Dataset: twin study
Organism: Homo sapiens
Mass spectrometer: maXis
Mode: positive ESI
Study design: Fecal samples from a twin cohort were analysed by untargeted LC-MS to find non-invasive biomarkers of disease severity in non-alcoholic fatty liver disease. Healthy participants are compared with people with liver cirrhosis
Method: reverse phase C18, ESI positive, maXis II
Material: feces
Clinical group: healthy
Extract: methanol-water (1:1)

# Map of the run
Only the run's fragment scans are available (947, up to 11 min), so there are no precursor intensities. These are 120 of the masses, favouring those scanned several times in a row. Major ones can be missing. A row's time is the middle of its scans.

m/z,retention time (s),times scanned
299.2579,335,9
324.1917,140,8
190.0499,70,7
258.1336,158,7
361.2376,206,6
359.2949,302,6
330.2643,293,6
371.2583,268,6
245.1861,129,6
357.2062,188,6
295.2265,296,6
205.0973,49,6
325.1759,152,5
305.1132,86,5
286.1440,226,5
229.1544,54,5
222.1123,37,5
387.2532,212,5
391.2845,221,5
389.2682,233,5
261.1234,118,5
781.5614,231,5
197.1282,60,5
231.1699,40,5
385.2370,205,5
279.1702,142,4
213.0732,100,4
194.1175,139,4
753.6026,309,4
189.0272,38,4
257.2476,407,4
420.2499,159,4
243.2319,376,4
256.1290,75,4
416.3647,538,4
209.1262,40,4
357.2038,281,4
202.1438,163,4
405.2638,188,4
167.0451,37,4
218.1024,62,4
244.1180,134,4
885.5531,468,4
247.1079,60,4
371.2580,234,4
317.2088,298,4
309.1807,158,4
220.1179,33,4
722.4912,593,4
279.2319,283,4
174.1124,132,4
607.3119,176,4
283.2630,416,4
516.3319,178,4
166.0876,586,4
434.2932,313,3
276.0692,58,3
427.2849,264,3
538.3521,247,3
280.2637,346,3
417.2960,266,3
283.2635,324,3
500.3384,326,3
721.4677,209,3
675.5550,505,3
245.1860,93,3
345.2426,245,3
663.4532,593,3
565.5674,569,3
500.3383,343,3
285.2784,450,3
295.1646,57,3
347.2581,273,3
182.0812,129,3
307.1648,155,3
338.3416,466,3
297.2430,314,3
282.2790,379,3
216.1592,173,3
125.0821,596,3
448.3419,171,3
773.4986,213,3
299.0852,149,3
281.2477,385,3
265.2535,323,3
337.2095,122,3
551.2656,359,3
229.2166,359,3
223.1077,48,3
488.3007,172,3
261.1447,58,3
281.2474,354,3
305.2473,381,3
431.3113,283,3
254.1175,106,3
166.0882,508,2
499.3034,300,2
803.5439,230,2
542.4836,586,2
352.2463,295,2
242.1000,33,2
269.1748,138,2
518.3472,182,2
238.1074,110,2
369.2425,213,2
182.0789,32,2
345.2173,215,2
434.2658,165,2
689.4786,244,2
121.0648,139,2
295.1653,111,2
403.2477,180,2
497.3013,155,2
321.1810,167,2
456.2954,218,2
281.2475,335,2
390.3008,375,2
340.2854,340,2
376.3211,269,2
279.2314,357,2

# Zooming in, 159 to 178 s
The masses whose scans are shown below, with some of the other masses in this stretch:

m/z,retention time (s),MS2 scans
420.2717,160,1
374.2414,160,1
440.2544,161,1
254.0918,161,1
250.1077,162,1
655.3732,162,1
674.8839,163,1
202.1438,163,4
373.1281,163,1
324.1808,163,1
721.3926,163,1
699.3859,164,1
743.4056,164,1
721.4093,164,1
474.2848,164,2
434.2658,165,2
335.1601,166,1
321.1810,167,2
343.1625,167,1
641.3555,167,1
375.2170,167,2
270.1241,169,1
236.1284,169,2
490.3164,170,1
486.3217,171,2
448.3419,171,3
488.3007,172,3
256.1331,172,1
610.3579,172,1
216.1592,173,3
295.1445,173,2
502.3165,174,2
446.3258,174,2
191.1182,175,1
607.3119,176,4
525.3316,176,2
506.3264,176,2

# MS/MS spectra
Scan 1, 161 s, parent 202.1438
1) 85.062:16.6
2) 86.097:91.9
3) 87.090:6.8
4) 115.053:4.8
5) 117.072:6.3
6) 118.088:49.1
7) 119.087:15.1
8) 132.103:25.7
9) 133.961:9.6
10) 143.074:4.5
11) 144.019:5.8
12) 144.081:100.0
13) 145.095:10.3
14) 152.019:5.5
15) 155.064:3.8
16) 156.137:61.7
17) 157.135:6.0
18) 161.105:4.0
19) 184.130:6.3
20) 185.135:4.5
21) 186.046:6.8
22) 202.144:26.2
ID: Composition C10H20NO3+; not identified further. A better scan would help confirm this.

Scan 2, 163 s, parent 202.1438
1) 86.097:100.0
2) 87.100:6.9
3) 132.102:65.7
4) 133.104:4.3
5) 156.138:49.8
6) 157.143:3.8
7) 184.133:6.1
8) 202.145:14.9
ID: C10H20NO3+; most likely C10H19NO3 as [M+H]+. No structure assigned. Estimated probability 0.97.
Peak formulas, by exact mass:
- m/z 86.097 C5H12N+
- m/z 132.102 C6H14NO2+
- m/z 156.138 C9H18NO+
- m/z 184.133 C10H18NO2+
- m/z 202.145 precursor

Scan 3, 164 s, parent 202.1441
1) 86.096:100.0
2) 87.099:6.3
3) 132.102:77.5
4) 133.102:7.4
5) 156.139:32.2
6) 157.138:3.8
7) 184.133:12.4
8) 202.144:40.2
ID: C10H20NO3+; most likely C10H19NO3 as [M+H]+. No structure assigned. A better scan would help confirm this. Estimated probability 0.93.
Peak formulas, by exact mass:
- m/z 86.096 C5H12N+
- m/z 132.102 C6H14NO2+
- m/z 184.133 C10H18NO2+
- m/z 202.144 precursor

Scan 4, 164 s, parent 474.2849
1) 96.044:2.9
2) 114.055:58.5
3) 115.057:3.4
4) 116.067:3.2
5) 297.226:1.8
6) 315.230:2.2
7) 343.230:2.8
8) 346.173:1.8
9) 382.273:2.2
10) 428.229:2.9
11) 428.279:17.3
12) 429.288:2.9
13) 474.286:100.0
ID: Best ion formula, uncertain: C27H40NO6+. Estimated probability 0.84.
Ranked candidates for C27H39NO6 [M+H]+:
- Prednisolamate, CCN(CC)CC(=O)OCC(=O)C1(O)CCC2C3CCC4=CC(=O)C=CC4(C)C3C(O)CC21C 0.13
- CC12COC(COc3ccccc3)OC1CCC1(C)C(CC(=O)N3CCOCC3)C(O)CCC21 0.08
- CC12COC(COc3ccccc3)OC1CCC1(C)C(CC(=O)N3CCC(O)C3)C(O)CCC21 0.05
- COc1ccc(C2OCC3(C)C(CCC4(C)C(CC(=O)N5CCC(O)C5)C(O)CCC34)O2)cc1 0.04
- other 0.70
Peak formulas, by exact mass:
- m/z 96.044 C5H6NO+
- m/z 114.055 C5H8NO2+
- m/z 428.279 C26H38NO4+
- m/z 474.286 precursor

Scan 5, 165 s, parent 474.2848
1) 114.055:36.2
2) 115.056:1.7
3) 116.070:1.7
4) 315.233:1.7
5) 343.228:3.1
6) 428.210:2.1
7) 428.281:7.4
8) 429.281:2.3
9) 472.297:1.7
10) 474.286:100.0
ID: C27H40NO6+; most likely C27H39NO6 as [M+H]+. No structure assigned. Estimated probability 0.70.
Ranked candidates for C27H39NO6 [M+H]+:
- CC12COC(COc3ccccc3)OC1CCC1(C)C(CC(=O)N3CCOCC3)C(O)CCC21 0.22
- CC12COC(COc3ccccc3)OC1CCC1(C)C(CC(=O)N3CCC(O)C3)C(O)CCC21 0.19
- COc1ccc(C2OCC3(C)C(CCC4(C)C(CC(=O)N5CCOCC5)C(O)CCC34)O2)cc1 0.06
- COc1ccc(C2OCC3(C)C(CCC4(C)C(CC(=O)N5CCC(O)C5)C(O)CCC34)O2)cc1 0.05
- other 0.48
Peak formulas, by exact mass:
- m/z 114.055 C5H8NO2+
- m/z 116.070 C5H10NO2+
- m/z 315.233 C21H31O2+
- m/z 343.228 C22H31O3+
- m/z 428.281 C26H38NO4+
- m/z 474.286 precursor

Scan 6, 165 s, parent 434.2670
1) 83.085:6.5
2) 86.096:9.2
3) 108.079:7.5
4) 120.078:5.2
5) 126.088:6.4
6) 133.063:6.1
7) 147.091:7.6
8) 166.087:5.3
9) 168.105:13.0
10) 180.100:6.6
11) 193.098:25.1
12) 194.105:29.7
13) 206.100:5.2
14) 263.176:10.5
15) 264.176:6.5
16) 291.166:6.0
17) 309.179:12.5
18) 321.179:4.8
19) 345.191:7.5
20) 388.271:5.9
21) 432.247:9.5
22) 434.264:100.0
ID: Best ion formula, uncertain: C23H36N3O5+. A better scan would help confirm this.

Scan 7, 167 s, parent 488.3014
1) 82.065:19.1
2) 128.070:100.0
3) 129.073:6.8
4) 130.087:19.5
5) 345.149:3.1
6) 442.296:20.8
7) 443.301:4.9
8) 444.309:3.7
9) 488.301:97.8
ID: Precursor loses CH2O2 to 442.296. Ranked ion formulas (unconfirmed): C28H42NO6+, score 0.90. Top candidate: [M+H]+ of C28H41NO6. Under C28H42NO6+: assigned ions: 442.296 C27H40NO4+, 130.087 C6H12NO2+, 128.070 C6H10NO2+, 82.065 C5H8N+.

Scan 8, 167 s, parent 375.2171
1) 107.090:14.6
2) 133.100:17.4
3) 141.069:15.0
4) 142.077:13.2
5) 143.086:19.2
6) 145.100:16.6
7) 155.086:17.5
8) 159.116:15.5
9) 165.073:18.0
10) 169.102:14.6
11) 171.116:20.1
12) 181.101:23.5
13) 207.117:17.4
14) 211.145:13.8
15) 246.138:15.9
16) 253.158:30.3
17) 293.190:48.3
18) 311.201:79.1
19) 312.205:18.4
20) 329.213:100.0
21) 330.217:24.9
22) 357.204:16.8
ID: C22H31O5+; most likely C22H30O5 as [M+H]+. No structure assigned. Estimated probability 0.74.
Peak formulas, by exact mass:
- m/z 141.069 C11H9+
- m/z 142.077 C11H10+•
- m/z 143.086 C11H11+
- m/z 145.100 C11H13+
- m/z 155.086 C12H11+
- m/z 171.116 C13H15+
- m/z 181.101 C14H13+
- m/z 253.158 C18H21O+
- m/z 293.190 C21H25O+
- m/z 311.201 C21H27O2+
- m/z 357.204 C22H29O4+

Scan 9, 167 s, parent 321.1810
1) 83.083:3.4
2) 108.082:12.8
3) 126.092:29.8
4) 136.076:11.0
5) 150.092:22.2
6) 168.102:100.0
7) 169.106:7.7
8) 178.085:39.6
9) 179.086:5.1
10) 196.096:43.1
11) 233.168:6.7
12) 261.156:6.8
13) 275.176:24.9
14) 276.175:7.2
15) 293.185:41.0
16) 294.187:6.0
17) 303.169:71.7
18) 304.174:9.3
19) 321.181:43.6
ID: Composition C17H25N2O4+; not identified further. Estimated probability 1.00.
Peak formulas, by exact mass:
- m/z 126.092 C7H12NO+
- m/z 136.076 C8H10NO+
- m/z 150.092 C9H12NO+
- m/z 168.102 C9H14NO2+
- m/z 178.085 C10H12NO2+
- m/z 179.086 C14H11+
- m/z 196.096 C10H14NO3+
- m/z 275.176 C16H23N2O2+
- m/z 293.185 C16H25N2O3+
- m/z 303.169 C17H23N2O3+
- m/z 321.181 precursor

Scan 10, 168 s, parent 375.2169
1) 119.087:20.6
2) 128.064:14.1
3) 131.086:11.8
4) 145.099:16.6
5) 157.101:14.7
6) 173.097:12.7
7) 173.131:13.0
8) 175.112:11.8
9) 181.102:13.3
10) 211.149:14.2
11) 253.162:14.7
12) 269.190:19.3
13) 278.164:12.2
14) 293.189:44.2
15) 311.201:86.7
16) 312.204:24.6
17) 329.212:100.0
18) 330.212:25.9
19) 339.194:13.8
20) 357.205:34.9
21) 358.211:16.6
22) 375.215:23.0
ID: C22H31O5+; most likely C22H30O5 as [M+H]+. No structure assigned. Estimated probability 0.94.
Peak formulas, by exact mass:
- m/z 131.086 C10H11+
- m/z 157.101 C12H13+
- m/z 175.112 C12H15O+
- m/z 211.149 C16H19+
- m/z 269.190 C19H25O+
- m/z 293.189 C21H25O+
- m/z 311.201 C21H27O2+
- m/z 329.212 C21H29O3+
- m/z 339.194 C22H27O3+
- m/z 357.205 C22H29O4+
- m/z 375.215 precursor

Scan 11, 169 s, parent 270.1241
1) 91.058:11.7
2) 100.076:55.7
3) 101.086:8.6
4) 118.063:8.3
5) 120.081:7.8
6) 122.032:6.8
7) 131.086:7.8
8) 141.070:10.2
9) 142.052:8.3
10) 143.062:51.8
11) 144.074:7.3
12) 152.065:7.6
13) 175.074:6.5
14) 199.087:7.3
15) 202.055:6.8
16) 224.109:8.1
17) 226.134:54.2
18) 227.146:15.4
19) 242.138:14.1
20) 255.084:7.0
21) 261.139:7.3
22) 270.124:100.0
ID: Precursor loses CO2 to 226.134. Low-mass fragments fit 141.070 C11H9+, 131.086 C10H11+, 120.081 C8H10N+, 100.076 C5H10NO+.

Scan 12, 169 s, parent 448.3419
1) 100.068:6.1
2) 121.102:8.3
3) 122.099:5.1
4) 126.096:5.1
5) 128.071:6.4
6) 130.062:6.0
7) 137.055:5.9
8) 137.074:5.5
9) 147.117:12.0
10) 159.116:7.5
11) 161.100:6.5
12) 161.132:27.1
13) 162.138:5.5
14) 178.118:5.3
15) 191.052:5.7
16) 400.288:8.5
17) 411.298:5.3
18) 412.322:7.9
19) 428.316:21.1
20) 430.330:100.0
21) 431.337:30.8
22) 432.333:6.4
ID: Composition C27H46NO4+; not identified further. Estimated probability 0.99.
Peak formulas, by exact mass:
- m/z 128.071 C6H10NO2+
- m/z 147.117 C11H15+
- m/z 159.116 C12H15+
- m/z 161.132 C12H17+
- m/z 412.322 C27H42NO2+
- m/z 430.330 C27H44NO3+
- m/z 431.337 C27H45NO3+•

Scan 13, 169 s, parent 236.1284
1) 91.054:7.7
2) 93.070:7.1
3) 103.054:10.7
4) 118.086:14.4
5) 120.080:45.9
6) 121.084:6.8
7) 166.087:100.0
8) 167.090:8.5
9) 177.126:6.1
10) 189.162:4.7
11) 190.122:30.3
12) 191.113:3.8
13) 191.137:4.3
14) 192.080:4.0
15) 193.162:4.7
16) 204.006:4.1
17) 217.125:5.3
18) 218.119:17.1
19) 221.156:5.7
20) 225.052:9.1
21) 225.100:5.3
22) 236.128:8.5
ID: Best ion formula, uncertain: C13H18NO3+. Estimated probability 0.81.
Ranked candidates for C13H17NO3 [M+H]+:
- 2-(2-methylpropanoylamino)-3-phenylpropanoic acid, CC(C)C(=O)NC(Cc1ccccc1)C(=O)O 0.29
- Phe-C4:0, CCCC(=O)NC(Cc1ccccc1)C(=O)O 0.16
- other 0.55
Peak formulas, by exact mass:
- m/z 91.054 C7H7+
- m/z 93.070 C7H9+
- m/z 103.054 C8H7+
- m/z 118.086 C5H12NO2+
- m/z 120.080 C8H10N+
- m/z 166.087 C9H12NO2+
- m/z 190.122 C12H16NO+
- m/z 236.128 precursor

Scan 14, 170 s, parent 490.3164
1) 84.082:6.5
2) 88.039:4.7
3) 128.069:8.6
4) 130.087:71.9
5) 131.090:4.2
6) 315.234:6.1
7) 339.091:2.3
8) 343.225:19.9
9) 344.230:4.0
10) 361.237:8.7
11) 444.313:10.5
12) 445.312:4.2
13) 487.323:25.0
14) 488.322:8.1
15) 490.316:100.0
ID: Composition C28H44NO6+; not identified further. Estimated probability 0.94.
Peak formulas, by exact mass:
- m/z 88.039 C3H6NO2+
- m/z 130.087 C6H12NO2+
- m/z 343.225 C22H31O3+
- m/z 361.237 C22H33O4+
- m/z 490.316 precursor

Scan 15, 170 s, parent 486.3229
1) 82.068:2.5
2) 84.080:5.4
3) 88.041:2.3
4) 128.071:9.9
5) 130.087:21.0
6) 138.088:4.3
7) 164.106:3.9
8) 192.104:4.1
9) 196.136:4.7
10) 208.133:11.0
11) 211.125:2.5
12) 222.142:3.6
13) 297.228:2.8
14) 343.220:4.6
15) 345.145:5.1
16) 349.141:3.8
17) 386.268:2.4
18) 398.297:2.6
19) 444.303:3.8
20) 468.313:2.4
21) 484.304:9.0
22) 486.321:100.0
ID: Precursor loses H2O to 468.313. Low-mass fragments fit 130.087 C6H12NO2+, 128.071 C6H10NO2+, 84.080 C5H10N+.

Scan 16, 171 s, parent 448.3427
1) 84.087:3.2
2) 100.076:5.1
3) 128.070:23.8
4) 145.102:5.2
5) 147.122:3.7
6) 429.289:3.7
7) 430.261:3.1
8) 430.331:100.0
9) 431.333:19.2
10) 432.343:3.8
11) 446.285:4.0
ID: Composition C27H46NO4+; not identified further. A better scan would help confirm this. Estimated probability 0.94.
Peak formulas, by exact mass:
- m/z 100.076 C5H10NO+
- m/z 128.070 C6H10NO2+
- m/z 430.331 C27H44NO3+

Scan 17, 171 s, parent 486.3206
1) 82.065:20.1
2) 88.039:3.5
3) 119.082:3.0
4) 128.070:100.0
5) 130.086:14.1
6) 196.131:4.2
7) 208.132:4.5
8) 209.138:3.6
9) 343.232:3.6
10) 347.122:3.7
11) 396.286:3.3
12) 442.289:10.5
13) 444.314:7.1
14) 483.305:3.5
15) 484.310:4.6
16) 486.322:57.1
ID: Best ion formula, uncertain: C29H44NO5+. Estimated probability 0.55.
Peak formulas, by exact mass:
- m/z 82.065 C5H8N+
- m/z 128.070 C6H10NO2+
- m/z 130.086 C6H12NO2+
- m/z 208.132 C12H18NO2+
- m/z 486.322 precursor

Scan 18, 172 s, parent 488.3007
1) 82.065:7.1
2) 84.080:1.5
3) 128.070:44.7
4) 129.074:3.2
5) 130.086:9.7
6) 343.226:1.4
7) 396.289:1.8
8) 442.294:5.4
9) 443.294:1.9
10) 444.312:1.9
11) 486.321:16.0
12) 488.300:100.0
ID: Precursor loses CH2O2 to 442.294. Low-mass fragments fit 130.086 C6H12NO2+, 82.065 C5H8N+.

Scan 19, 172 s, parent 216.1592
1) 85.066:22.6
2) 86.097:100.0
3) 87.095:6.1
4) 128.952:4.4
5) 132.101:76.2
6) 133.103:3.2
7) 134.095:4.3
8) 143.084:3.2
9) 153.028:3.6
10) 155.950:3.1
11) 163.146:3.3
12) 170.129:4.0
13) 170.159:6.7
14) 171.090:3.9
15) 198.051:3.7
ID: C11H22NO3+; most likely C11H21NO3 as [M+H]+. No structure assigned. A better scan would help confirm this. Estimated probability 0.93.
Peak formulas, by exact mass:
- m/z 86.097 C5H12N+
- m/z 132.101 C6H14NO2+

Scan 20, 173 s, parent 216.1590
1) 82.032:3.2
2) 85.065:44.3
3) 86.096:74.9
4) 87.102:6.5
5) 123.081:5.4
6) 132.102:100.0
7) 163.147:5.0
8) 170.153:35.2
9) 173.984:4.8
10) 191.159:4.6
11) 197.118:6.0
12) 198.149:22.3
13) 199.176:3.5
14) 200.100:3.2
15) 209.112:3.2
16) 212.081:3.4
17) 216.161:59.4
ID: C11H21NO3, [M+H]+: CCCCC(=O)NC(CC(C)C)C(=O)O or an isomer (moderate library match).
Peak formulas, by exact mass:
- m/z 85.065 C5H9O+
- m/z 86.096 C5H12N+
- m/z 132.102 C6H14NO2+
- m/z 170.153 C10H20NO+
- m/z 198.149 C11H20NO2+
- m/z 216.161 precursor

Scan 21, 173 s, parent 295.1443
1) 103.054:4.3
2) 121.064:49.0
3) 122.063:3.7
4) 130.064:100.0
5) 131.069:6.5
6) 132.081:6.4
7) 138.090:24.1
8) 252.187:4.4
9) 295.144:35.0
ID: Composition C18H19N2O2+; not identified further. Estimated probability 1.00.
Peak formulas, by exact mass:
- m/z 103.054 C8H7+
- m/z 121.064 C8H9O+
- m/z 130.064 C9H8N+
- m/z 132.081 C9H10N+
- m/z 138.090 C8H12NO+
- m/z 295.144 precursor

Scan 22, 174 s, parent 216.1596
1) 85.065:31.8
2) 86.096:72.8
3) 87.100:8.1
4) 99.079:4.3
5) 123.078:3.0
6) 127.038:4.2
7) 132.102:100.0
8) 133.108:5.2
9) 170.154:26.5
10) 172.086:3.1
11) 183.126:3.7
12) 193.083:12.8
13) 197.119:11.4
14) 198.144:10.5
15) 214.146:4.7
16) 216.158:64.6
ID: Precursor loses CH2O2 to 170.154. Ranked ion formulas (unconfirmed): C11H22NO3+, score 0.91. Top candidate: [M+H]+ of C11H21NO3. Under C11H22NO3+: assigned ions: 170.154 C10H20NO+, 132.102 C6H14NO2+, 86.096 C5H12N+, 85.065 C5H9O+. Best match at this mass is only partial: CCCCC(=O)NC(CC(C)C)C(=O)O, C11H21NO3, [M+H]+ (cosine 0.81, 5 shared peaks).

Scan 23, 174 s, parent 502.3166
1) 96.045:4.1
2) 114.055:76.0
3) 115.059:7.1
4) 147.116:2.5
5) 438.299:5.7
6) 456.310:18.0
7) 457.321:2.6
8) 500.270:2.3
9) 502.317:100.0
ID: Best ion formula, uncertain: C29H44NO6+. Estimated probability 0.50.
Peak formulas, by exact mass:
- m/z 114.055 C5H8NO2+
- m/z 438.299 C28H40NO3+
- m/z 456.310 C28H42NO4+
- m/z 502.317 precursor

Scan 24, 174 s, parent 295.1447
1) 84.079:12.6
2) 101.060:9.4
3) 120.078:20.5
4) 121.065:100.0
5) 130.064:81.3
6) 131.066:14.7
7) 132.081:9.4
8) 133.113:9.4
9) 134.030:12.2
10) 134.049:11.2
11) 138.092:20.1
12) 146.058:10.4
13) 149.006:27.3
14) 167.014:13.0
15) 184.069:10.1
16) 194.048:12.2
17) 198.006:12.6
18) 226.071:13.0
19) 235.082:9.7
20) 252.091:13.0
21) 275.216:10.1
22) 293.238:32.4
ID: Low-mass fragments fit 132.081 C9H10N+, 130.064 C9H8N+, 121.065 C8H9O+.

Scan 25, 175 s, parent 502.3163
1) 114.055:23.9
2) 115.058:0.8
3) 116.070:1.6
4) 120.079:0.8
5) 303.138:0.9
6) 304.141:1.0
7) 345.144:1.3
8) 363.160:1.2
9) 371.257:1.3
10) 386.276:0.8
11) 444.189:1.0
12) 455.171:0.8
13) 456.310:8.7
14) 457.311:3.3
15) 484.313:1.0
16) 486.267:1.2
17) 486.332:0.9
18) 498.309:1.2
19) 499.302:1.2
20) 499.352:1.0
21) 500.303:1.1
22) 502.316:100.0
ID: Composition C29H44NO6+; not identified further. Estimated probability 0.91.
Ranked candidates for C29H43NO6 [M+H]+:
- CC(C)=CCCC(C)=CCCC1(C)OC2C(=C(O)CC3=C2CN(C(CC(C)C)C(=O)O)C3=O)CC1O 0.10
- C#CCN(C)C(=O)OC(CO)C(C)=CC12CC3OC(C)(C)OCC3=CC(C3C(CC1C)C3(C)C)C2O 0.06
- CCC(C)C(C(=O)O)N1CC2=C(CC(O)=C3CC(O)C(C)(CCC=C(C)CCC=C(C)C)OC32)C1=O 0.03
- other 0.81
Peak formulas, by exact mass:
- m/z 114.055 C5H8NO2+
- m/z 116.070 C5H10NO2+
- m/z 371.257 C24H35O3+
- m/z 456.310 C28H42NO4+
- m/z 502.316 precursor

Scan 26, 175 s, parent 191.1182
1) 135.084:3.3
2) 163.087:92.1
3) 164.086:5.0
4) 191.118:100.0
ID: C11H15N2O+; most likely C11H14N2O as [M+H]+. No structure assigned. Estimated probability 0.79.
Peak formulas, by exact mass:
- m/z 163.087 C9H11N2O+
- m/z 191.118 precursor

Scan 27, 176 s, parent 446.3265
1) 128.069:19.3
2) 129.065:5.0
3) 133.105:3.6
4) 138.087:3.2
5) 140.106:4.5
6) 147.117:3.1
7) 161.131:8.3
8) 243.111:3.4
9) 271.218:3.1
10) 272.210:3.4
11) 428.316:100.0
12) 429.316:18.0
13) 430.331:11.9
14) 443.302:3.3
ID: Composition C27H44NO4+; not identified further. A better scan would help confirm this. Estimated probability 0.96.
Peak formulas, by exact mass:
- m/z 140.106 C8H14NO+
- m/z 428.316 C27H42NO3+

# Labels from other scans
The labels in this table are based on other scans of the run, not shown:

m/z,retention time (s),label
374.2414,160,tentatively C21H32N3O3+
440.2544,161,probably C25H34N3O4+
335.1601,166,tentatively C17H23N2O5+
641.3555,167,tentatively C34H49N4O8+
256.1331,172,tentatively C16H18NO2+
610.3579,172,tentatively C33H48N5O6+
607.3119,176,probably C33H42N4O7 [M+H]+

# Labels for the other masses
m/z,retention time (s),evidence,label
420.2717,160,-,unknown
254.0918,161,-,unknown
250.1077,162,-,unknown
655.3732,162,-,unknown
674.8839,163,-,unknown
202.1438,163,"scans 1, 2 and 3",probably C10H19NO3 [M+H]+
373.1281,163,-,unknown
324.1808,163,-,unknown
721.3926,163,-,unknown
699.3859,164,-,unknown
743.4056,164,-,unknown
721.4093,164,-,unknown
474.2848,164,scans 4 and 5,probably C27H39NO6 [M+H]+
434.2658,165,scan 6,tentatively C23H36N3O5+
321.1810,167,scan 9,C17H25N2O4+
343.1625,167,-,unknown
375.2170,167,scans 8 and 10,probably C22H30O5 [M+H]+
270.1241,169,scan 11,unknown
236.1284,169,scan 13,tentatively C13H18NO3+
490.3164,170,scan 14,C28H44NO6+
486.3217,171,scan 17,tentatively C29H44NO5+
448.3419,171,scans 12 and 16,C27H46NO4+
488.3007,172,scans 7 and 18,unknown
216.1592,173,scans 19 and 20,"tentatively CCCCC(=O)NC(CC(C)C)C(=O)O or an isomer, C11H21NO3 [M+H]+"
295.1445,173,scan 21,C18H19N2O2+
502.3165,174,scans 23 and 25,tentatively C29H44NO6+
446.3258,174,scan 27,probably C27H44NO4+
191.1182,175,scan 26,probably C11H14N2O [M+H]+
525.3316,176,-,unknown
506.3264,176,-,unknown